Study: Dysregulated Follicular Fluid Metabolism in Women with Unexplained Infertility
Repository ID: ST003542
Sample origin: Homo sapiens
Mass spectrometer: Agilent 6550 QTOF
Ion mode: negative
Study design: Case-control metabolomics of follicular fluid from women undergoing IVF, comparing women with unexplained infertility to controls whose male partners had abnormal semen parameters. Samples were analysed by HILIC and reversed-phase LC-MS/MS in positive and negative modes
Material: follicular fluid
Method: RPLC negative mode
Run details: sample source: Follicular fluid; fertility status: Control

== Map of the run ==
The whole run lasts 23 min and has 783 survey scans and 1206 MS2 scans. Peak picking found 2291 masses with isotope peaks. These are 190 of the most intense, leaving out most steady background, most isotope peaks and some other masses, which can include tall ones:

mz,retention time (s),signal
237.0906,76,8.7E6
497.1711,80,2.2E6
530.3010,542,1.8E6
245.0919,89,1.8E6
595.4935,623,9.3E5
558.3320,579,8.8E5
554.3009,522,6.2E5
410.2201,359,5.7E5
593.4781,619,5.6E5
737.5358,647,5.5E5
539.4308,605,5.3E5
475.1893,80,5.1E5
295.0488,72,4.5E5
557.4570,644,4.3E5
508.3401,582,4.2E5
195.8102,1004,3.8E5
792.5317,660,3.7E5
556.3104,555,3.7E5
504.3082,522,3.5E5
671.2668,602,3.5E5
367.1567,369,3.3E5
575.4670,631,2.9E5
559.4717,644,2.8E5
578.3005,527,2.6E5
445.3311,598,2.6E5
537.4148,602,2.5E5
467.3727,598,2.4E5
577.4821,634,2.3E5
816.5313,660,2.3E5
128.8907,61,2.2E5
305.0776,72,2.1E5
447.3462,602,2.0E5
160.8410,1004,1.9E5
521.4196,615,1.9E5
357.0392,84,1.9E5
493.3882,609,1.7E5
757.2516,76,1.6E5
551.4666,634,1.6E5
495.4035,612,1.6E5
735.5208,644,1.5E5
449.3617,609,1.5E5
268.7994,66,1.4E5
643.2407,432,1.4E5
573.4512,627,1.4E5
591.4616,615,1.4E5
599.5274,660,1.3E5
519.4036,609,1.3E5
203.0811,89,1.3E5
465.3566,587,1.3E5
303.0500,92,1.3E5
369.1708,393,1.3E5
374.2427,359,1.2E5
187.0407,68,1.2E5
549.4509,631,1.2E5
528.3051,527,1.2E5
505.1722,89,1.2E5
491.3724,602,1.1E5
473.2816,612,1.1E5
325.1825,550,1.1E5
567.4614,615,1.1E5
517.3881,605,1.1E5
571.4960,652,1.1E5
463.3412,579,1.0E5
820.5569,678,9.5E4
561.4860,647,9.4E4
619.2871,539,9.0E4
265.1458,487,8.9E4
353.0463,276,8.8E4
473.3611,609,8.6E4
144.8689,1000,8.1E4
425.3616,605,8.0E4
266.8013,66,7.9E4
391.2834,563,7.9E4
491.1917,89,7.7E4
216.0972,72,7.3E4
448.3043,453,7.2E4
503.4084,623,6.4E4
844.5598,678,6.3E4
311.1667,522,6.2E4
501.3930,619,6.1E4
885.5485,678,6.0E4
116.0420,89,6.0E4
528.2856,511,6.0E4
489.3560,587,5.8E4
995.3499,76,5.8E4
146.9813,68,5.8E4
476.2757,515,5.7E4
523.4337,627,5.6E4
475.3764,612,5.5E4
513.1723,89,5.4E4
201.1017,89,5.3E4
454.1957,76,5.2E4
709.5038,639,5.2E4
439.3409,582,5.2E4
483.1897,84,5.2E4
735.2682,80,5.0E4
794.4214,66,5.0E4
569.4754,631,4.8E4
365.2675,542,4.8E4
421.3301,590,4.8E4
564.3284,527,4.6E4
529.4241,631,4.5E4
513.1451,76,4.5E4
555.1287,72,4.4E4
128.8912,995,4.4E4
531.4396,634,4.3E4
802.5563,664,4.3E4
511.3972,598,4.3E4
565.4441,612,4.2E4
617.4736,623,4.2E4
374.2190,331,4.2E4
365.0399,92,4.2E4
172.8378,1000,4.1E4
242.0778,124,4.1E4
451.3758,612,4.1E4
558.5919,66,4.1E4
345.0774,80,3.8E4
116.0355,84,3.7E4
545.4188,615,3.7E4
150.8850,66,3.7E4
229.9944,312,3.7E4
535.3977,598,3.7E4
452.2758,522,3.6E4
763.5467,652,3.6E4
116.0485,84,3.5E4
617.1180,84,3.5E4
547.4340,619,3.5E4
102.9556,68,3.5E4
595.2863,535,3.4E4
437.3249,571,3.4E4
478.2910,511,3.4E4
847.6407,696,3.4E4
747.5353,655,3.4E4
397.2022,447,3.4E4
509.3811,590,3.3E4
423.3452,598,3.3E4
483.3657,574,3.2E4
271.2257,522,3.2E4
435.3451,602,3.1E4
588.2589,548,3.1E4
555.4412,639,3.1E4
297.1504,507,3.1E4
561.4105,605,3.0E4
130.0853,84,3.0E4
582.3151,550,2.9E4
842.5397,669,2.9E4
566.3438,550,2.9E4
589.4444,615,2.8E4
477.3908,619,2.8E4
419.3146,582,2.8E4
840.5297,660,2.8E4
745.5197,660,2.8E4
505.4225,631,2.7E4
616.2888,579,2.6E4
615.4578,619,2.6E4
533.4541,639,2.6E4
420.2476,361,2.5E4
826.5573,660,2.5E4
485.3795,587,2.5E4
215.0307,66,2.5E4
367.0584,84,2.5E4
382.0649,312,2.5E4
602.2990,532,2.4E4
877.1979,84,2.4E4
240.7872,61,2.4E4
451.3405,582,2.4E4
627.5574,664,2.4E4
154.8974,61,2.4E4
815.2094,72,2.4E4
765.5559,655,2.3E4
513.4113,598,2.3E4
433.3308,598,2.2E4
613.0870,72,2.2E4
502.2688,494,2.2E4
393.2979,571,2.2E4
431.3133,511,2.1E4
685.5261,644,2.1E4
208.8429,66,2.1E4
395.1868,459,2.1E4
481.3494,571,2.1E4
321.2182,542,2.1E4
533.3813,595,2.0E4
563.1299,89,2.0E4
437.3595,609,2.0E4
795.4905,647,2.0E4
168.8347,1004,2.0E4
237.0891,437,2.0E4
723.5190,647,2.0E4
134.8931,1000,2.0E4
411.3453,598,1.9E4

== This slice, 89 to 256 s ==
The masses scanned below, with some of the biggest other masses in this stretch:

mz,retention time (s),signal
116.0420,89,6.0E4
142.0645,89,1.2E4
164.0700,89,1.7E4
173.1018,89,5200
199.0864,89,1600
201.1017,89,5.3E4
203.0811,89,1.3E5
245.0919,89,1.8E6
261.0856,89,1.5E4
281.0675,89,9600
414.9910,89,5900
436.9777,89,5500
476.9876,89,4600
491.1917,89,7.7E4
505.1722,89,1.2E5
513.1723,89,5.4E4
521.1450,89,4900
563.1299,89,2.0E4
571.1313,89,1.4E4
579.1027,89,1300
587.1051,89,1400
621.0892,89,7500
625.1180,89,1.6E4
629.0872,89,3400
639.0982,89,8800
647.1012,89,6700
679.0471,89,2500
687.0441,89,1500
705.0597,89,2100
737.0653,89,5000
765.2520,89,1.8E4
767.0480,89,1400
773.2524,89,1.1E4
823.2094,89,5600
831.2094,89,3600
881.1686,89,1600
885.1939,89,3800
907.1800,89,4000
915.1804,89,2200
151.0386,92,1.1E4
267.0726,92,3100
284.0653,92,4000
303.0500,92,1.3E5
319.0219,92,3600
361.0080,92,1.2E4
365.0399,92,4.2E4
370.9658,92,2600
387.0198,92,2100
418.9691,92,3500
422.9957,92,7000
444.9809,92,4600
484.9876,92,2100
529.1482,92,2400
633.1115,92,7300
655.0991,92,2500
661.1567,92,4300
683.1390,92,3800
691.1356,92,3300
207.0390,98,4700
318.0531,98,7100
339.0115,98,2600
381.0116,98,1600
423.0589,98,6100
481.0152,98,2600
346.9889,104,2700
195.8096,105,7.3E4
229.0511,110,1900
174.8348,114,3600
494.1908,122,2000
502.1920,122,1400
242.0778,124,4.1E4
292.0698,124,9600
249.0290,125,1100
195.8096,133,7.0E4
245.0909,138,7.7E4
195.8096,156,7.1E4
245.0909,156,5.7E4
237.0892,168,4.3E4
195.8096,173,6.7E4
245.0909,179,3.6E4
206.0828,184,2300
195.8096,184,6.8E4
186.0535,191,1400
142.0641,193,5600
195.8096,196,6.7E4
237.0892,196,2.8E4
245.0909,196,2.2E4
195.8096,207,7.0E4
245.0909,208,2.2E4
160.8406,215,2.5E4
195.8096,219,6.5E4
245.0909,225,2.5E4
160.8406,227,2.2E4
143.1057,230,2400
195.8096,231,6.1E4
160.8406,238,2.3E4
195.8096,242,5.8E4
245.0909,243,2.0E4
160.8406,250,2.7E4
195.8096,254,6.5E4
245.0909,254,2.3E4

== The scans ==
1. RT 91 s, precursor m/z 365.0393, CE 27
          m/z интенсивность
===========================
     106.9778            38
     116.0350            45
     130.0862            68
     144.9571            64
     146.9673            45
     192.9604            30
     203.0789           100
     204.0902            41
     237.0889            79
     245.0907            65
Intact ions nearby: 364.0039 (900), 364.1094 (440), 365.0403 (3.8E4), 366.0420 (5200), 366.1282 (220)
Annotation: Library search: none. No formula scored well. By mass alone: 116.0350 C4H6NO3-.

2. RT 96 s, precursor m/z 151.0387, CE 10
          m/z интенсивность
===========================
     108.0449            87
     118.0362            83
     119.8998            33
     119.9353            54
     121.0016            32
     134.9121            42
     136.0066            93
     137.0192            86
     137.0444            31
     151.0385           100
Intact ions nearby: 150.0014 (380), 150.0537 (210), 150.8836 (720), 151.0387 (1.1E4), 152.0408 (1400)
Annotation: Best ion formula, uncertain: C8H7O3-. Some main peaks are unassigned, so the spectrum may be mixed.

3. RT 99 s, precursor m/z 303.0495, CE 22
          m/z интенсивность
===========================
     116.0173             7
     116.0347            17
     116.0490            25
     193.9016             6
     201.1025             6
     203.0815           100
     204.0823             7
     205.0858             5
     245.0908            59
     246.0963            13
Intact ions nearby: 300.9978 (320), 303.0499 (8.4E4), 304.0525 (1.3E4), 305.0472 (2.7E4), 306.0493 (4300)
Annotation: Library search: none. No formula scored well. By mass alone: 116.0490 C8H6N-, 116.0347 C4H6NO3-.

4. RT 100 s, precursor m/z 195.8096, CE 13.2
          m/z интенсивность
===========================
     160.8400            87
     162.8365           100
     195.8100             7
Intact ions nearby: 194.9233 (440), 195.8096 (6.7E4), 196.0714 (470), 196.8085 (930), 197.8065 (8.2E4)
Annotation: Likely inorganic or metal-containing ion. (p = 0.80)

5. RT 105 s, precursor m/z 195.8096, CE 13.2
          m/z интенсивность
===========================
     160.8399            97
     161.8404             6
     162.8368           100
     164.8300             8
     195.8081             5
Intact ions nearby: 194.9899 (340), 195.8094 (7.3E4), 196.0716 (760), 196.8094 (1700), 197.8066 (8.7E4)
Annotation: Likely inorganic or metal-containing ion. (p = 0.80)

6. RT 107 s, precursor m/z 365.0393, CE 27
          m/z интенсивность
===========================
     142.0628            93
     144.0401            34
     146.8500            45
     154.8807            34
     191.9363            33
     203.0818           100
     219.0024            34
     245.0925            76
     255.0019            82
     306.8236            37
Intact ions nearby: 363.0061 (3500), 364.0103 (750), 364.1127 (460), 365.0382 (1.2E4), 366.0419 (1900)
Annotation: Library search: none. Tentative formulas, best first: C10H15N4O7P2-, score 0.27.

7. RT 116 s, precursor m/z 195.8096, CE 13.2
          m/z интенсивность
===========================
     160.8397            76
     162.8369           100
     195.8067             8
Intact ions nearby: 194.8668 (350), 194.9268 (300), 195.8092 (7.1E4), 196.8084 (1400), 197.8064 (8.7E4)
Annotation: Likely inorganic or metal-containing ion. (p = 0.80)

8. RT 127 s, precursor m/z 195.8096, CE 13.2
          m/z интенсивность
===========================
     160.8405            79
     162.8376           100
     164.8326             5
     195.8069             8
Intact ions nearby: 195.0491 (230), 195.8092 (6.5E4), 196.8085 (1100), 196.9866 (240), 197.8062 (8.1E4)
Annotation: Likely inorganic or metal-containing ion. (p = 0.80)

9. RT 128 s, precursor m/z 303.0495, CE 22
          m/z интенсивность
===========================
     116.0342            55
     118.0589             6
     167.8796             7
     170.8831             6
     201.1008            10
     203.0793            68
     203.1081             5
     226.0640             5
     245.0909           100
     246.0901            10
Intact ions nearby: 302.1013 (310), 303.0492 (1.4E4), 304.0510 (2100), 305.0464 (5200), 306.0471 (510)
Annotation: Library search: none. No formula scored well. By mass alone: 116.0342 C4H6NO3-.

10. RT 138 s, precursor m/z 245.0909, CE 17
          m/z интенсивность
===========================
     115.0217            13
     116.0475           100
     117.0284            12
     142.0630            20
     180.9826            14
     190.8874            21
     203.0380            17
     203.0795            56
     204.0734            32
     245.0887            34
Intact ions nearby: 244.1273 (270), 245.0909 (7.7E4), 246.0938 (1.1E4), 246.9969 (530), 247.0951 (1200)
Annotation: Composition C13H13N2O3-; not identified further. Some main peaks are unassigned, so the spectrum may be mixed.

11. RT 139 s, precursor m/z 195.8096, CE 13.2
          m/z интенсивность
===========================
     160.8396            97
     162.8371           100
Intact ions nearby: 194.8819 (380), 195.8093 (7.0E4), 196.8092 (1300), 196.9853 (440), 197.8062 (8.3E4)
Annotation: Likely inorganic or metal-containing ion. (p = 0.80)

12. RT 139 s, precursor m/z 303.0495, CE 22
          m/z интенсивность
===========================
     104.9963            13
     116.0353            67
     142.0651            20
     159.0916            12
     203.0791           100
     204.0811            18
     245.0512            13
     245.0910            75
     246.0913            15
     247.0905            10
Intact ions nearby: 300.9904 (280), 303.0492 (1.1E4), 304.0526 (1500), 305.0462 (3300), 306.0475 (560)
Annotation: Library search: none. No formula scored well. By mass alone: 116.0353 C4H6NO3-.

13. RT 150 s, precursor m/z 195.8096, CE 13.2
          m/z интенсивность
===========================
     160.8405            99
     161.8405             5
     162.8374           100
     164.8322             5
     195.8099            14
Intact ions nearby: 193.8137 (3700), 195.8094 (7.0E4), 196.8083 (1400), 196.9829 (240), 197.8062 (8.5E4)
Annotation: Likely inorganic or metal-containing ion. (p = 0.80)

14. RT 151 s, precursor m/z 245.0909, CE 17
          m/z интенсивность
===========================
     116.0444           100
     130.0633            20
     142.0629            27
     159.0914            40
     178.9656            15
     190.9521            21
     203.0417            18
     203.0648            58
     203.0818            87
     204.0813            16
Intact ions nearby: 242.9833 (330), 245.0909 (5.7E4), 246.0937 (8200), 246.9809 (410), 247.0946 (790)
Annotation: Composition C13H13N2O3-; not identified further. Some main peaks are unassigned, so the spectrum may be mixed.

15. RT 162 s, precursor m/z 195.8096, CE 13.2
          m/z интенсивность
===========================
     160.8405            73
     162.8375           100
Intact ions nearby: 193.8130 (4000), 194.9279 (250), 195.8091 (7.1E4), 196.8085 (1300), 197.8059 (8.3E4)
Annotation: Likely inorganic or metal-containing ion. (p = 0.80)

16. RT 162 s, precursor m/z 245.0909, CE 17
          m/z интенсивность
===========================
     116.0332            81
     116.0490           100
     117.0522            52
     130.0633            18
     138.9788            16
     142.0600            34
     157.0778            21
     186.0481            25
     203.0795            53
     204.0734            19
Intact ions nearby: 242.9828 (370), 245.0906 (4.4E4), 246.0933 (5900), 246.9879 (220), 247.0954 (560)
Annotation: Composition C13H13N2O3-; not identified further. Some main peaks are unassigned, so the spectrum may be mixed.

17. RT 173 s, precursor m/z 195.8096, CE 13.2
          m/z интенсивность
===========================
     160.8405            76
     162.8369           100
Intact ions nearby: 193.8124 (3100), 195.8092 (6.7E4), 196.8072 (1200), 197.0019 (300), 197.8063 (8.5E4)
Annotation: Likely inorganic or metal-containing ion. (p = 0.80)

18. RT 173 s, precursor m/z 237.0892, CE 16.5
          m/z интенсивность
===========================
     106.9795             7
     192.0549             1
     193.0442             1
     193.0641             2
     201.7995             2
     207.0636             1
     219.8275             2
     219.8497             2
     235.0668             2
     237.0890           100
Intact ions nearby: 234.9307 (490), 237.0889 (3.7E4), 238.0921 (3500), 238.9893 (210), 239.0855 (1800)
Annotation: Tentatively 4-(2-Hydroxyethyl)-1-piperazineethanesulfonic acid, O=S(=O)(O)CCN1CCN(CCO)CC1 or a related isomer (C8H18N2O4S, [M-H]-).

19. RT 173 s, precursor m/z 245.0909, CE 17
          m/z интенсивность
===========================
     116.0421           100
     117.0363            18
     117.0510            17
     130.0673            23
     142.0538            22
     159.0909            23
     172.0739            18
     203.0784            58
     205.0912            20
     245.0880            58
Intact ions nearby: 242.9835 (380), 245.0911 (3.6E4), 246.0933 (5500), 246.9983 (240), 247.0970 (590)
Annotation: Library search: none. No formula scored well. Precursor loses C3H2O3 to 159.0909. By mass alone: 159.0909 C10H11N2-.

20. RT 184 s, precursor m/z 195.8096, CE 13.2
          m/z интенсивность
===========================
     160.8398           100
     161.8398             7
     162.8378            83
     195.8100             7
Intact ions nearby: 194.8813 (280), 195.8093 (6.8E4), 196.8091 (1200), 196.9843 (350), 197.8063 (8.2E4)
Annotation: Likely inorganic or metal-containing ion. (p = 0.80)

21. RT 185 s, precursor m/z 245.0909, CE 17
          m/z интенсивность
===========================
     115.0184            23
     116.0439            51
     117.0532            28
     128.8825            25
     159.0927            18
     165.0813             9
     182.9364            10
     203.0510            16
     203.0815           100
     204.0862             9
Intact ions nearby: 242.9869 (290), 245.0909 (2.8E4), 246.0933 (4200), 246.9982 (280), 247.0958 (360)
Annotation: Composition C13H13N2O3-; not identified further.

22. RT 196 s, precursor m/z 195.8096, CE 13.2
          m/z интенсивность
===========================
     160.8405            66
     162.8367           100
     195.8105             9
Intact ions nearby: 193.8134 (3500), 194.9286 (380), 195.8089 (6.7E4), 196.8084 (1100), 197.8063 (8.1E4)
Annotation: Likely inorganic or metal-containing ion. (p = 0.80)

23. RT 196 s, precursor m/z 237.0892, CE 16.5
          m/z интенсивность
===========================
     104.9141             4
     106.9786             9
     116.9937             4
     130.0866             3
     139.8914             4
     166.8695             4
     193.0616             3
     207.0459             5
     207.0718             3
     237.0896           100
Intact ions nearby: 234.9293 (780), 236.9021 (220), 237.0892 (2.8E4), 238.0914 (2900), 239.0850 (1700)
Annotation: Best ion formula, uncertain: C8H17N2O4S-.

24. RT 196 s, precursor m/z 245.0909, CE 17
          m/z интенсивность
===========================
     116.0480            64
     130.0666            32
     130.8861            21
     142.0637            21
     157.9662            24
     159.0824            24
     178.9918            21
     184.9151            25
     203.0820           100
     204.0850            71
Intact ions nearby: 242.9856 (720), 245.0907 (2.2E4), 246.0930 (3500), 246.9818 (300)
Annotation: Composition C13H13N2O3-; not identified further.

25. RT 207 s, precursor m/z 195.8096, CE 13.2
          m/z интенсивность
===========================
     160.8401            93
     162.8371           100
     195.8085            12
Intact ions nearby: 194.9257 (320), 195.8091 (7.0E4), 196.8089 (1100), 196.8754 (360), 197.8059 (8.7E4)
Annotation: Likely inorganic or metal-containing ion. (p = 0.80)

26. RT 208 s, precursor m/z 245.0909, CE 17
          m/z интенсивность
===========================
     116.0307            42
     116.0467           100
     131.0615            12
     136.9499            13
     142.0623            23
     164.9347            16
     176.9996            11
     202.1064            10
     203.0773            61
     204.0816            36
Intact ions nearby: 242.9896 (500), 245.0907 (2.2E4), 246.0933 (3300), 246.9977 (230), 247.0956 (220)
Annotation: Composition C13H13N2O3-; not identified further. Some main peaks are unassigned, so the spectrum may be mixed.

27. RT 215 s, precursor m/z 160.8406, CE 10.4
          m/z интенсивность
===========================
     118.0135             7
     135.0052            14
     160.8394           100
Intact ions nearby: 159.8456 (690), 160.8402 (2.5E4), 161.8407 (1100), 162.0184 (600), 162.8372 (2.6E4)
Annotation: Likely inorganic or metal-containing ion. A better scan would help confirm this. (p = 0.71)

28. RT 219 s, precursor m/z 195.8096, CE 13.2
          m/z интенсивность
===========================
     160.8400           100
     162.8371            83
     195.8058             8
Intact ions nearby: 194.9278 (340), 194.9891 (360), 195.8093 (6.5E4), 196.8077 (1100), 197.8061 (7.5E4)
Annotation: Likely inorganic or metal-containing ion. (p = 0.80)

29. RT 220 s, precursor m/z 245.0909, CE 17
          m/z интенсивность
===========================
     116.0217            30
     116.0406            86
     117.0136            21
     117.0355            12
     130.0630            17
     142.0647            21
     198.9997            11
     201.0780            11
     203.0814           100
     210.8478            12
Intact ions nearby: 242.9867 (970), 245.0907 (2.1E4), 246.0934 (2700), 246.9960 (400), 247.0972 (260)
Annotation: Best ion formula, uncertain: C13H13N2O3-.

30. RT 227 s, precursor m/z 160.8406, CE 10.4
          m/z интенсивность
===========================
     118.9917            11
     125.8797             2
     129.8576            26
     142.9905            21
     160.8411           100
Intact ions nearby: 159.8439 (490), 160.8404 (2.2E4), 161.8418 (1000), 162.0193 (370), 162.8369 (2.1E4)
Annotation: Likely inorganic or metal-containing ion. A better scan would help confirm this. (p = 0.78)

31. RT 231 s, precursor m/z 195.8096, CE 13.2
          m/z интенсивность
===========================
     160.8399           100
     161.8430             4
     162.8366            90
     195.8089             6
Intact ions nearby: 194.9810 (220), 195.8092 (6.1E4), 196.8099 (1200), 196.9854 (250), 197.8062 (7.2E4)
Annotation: Likely inorganic or metal-containing ion. (p = 0.80)

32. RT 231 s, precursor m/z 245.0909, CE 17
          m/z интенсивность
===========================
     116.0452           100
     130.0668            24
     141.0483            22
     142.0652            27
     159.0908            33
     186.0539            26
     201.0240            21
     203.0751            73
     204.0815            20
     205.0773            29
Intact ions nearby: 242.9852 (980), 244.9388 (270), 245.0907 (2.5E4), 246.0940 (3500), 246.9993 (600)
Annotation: Best ion formula, uncertain: C13H13N2O3-. Some main peaks are unassigned, so the spectrum may be mixed.

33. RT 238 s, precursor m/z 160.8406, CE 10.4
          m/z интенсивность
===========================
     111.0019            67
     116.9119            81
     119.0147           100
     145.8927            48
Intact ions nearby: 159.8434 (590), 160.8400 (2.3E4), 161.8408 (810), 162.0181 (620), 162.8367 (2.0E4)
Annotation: Likely inorganic or metal-containing ion. A better scan would help confirm this. (p = 0.76)

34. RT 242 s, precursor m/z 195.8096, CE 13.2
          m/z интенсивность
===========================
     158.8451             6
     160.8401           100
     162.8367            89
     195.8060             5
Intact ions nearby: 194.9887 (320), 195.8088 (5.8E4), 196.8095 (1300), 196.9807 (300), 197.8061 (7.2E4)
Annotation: Likely inorganic or metal-containing ion. (p = 0.80)

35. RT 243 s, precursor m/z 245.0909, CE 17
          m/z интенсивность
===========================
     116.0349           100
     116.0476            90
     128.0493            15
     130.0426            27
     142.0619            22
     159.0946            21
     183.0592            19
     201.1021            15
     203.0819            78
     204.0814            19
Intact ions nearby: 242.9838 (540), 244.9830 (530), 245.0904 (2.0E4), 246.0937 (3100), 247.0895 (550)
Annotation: Composition C13H13N2O3-; not identified further. (p = 0.99). Likely class: Carboxylic acids and derivatives.
Peak assignments:
116.0349 = C4H6NO3-
128.0493 = C9H6N-
201.1021 = C12H13N2O-
203.0819 = C11H11N2O2-

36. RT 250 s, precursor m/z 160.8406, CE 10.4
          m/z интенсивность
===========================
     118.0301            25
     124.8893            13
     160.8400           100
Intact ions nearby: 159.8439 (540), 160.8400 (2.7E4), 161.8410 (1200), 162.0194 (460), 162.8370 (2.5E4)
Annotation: Likely inorganic or metal-containing ion. A better scan would help confirm this. (p = 0.78)

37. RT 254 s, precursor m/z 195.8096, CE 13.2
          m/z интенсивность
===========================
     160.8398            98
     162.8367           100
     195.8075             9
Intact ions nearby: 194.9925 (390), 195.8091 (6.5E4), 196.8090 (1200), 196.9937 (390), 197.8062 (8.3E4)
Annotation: Likely inorganic or metal-containing ion. (p = 0.80)

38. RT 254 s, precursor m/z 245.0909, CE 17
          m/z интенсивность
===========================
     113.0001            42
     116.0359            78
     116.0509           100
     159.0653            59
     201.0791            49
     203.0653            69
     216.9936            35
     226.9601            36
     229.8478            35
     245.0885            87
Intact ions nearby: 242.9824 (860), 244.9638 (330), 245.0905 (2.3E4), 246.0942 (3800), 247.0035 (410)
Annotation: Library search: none. No formula scored well.

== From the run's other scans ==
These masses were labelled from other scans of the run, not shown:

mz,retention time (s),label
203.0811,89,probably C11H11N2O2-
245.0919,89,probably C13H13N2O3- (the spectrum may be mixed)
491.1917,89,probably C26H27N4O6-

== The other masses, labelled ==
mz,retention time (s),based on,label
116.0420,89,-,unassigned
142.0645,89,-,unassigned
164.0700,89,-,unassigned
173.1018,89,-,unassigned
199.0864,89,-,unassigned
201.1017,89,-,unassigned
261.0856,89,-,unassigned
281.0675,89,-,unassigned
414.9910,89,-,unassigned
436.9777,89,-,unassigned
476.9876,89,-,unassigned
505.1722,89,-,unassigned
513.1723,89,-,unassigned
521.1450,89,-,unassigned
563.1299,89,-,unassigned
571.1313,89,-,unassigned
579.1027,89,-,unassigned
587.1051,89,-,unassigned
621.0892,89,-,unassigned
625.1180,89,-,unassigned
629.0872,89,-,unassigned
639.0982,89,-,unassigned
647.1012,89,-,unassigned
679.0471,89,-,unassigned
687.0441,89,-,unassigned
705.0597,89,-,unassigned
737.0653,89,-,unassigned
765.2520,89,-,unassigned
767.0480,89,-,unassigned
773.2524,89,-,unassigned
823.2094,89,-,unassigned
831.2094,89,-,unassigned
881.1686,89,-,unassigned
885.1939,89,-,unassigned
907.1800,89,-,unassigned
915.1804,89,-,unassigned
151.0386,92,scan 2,tentatively C8H7O3- (the spectrum may be mixed)
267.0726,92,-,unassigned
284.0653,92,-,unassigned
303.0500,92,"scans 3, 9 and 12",unassigned
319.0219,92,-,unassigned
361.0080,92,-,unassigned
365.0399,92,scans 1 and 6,unassigned
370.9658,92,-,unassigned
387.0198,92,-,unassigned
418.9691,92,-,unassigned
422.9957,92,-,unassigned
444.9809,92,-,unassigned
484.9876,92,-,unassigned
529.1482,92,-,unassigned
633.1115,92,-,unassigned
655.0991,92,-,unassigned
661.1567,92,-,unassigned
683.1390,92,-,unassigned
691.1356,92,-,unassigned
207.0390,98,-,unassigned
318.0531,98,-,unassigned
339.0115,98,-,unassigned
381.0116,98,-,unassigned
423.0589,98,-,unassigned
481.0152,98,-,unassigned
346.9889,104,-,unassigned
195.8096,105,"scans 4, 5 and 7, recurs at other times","probably an inorganic or metal-containing ion (perhaps background, or a peak's tail)"
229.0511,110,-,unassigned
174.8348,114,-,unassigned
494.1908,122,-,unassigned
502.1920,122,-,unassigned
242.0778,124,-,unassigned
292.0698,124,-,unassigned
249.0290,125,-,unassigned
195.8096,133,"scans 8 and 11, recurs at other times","probably an inorganic or metal-containing ion (perhaps background, or a peak's tail)"
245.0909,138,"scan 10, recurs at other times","probably C13H13N2O3- (the spectrum may be mixed) (perhaps background, or a peak's tail)"
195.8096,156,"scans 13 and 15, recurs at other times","probably an inorganic or metal-containing ion (perhaps background, or a peak's tail)"
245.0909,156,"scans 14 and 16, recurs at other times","probably C13H13N2O3- (the spectrum may be mixed) (perhaps background, or a peak's tail)"
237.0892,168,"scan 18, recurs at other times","tentatively 4-(2-Hydroxyethyl)-1-piperazineethanesulfonic acid or an isomer, C8H18N2O4S [M-H]-, usually a lab contaminant (perhaps background, or a peak's tail)"
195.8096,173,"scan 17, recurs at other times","probably an inorganic or metal-containing ion (perhaps background, or a peak's tail)"
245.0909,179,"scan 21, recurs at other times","probably C13H13N2O3- (perhaps background, or a peak's tail)"
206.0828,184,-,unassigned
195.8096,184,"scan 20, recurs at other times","probably an inorganic or metal-containing ion (perhaps background, or a peak's tail)"
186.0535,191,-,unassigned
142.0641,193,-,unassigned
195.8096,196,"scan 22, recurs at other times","probably an inorganic or metal-containing ion (perhaps background, or a peak's tail)"
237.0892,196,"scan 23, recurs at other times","tentatively C8H17N2O4S- (perhaps background, or a peak's tail)"
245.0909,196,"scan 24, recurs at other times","probably C13H13N2O3- (perhaps background, or a peak's tail)"
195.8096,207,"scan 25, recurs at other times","probably an inorganic or metal-containing ion (perhaps background, or a peak's tail)"
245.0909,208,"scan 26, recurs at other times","probably C13H13N2O3- (the spectrum may be mixed) (perhaps background, or a peak's tail)"
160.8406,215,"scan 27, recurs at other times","probably an inorganic or metal-containing ion (perhaps background, or a peak's tail)"
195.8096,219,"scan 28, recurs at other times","probably an inorganic or metal-containing ion (perhaps background, or a peak's tail)"
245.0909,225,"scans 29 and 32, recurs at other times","tentatively C13H13N2O3- (perhaps background, or a peak's tail)"
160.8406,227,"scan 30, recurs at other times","probably an inorganic or metal-containing ion (perhaps background, or a peak's tail)"
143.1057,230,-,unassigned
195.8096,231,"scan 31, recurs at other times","probably an inorganic or metal-containing ion (perhaps background, or a peak's tail)"
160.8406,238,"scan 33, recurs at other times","probably an inorganic or metal-containing ion (perhaps background, or a peak's tail)"
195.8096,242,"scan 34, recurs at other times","probably an inorganic or metal-containing ion (perhaps background, or a peak's tail)"
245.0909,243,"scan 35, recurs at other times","C13H13N2O3- (perhaps background, or a peak's tail)"
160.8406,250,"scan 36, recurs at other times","probably an inorganic or metal-containing ion (perhaps background, or a peak's tail)"
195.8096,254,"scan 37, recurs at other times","probably an inorganic or metal-containing ion (perhaps background, or a peak's tail)"
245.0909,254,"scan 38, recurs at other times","unassigned (perhaps background, or a peak's tail)"